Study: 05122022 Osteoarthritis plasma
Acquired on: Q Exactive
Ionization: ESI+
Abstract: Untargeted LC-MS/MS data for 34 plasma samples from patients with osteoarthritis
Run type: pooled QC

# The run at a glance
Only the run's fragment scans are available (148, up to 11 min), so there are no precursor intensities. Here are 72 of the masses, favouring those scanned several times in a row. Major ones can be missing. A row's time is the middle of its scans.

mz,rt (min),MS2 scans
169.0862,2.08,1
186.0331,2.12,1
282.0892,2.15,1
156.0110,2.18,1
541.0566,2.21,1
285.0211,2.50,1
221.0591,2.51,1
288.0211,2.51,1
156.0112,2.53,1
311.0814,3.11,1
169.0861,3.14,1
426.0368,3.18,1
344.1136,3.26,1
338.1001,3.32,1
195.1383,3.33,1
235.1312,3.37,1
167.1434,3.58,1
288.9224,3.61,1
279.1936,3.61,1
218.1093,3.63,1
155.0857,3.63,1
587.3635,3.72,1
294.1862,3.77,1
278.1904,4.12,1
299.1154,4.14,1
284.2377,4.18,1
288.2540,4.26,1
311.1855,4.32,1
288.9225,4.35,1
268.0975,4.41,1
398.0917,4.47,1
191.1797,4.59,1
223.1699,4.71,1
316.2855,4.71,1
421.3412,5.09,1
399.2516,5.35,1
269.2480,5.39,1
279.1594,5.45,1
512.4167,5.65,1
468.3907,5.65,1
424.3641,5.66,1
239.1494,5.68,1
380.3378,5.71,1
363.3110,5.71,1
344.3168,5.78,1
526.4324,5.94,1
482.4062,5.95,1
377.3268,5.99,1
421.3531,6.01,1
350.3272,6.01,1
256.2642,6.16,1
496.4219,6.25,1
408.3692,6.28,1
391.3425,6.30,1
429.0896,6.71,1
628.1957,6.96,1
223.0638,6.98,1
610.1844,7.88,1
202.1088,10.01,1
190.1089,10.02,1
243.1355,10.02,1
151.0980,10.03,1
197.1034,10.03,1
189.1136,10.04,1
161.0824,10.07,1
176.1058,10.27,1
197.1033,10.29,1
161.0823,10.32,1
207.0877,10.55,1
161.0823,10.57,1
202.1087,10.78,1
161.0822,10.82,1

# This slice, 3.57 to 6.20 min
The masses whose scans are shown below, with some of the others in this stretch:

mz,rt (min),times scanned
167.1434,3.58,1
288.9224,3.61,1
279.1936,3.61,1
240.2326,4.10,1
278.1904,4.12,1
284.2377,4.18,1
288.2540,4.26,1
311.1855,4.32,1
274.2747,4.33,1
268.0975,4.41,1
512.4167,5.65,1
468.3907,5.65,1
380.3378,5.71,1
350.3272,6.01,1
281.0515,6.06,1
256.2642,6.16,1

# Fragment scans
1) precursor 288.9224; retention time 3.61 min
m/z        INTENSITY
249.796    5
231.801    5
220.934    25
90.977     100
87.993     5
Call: Likely inorganic or metal-containing ion. (p = 0.65)

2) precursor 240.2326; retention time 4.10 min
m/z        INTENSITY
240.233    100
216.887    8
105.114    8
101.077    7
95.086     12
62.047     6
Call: Ion formula probably C15H30NO+.

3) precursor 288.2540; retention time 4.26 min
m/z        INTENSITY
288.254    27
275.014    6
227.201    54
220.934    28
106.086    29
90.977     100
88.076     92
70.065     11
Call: Lauryl diethanolamide, CCCCCCCCCCCC(=O)N(CCO)CCO or a close isomer (C16H33NO3, [M+H]+). (p = 0.94). Class: Fatty Acyls.
Fragment ions: 288.254 = precursor; 227.201 = C14H27O2+ loss of C2H7NO; 106.086 = C4H12NO2+; 88.076 = C4H10NO+; 70.065 = C4H8N+

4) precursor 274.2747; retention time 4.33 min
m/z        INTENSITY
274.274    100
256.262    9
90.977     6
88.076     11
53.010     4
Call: Likely formula C16H35NO2 ([M+H]+, ion C16H36NO2+). (p = 0.90).
Fragment ions: 274.274 = precursor; 256.262 = C16H34NO+ loss of H2O; 88.076 = C4H10NO+
Chance of each structure: 0.48 Lauryldiethanolamine, CCCCCCCCCCCCN(CCO)CCO as [M+H]+; 0.06 Palmitic acid, CCCCCCCCCCCCCCCC(=O)O as [M+NH4]+; 0.46 something else

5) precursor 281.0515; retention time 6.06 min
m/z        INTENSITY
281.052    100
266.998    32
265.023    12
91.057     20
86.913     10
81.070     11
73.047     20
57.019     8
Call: Likely siloxane background ion. (p = 0.95)

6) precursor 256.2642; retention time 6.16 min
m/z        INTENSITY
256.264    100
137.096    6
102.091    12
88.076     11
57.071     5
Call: [M+H]+ of C16H33NO; a weak lead is Palmitamide, CCCCCCCCCCCCCCCC(N)=O or something close to it. (p = 0.52).
Fragment ions: 256.264 = precursor; 102.091 = C5H12NO+; 88.076 = C4H10NO+; 57.071 = C4H9+
Chance of each structure for C16H33NO [M+H]+: 0.41 Palmitamide, CCCCCCCCCCCCCCCC(N)=O; 0.24 4-Dodecylmorpholine, CCCCCCCCCCCCN1CCOCC1; 0.35 something else

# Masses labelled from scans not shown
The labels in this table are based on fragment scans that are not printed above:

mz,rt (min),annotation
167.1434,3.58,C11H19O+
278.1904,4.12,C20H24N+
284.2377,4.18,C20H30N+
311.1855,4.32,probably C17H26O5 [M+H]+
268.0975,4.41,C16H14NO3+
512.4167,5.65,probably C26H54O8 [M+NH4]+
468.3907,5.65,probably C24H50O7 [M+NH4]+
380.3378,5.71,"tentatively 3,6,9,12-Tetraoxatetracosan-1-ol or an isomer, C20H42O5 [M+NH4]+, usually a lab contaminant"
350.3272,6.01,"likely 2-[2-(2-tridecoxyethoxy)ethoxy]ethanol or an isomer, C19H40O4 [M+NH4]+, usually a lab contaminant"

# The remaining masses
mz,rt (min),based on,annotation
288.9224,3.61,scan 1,probably an inorganic or metal-containing ion
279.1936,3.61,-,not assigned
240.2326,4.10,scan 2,tentatively C15H30NO+
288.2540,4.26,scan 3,"Lauryl diethanolamide or an isomer, C16H33NO3 [M+H]+, usually a lab contaminant"
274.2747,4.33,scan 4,probably C16H35NO2 [M+H]+
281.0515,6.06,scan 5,probably a siloxane background ion
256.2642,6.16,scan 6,"tentatively Palmitamide or an isomer, C16H33NO [M+H]+, usually a lab contaminant"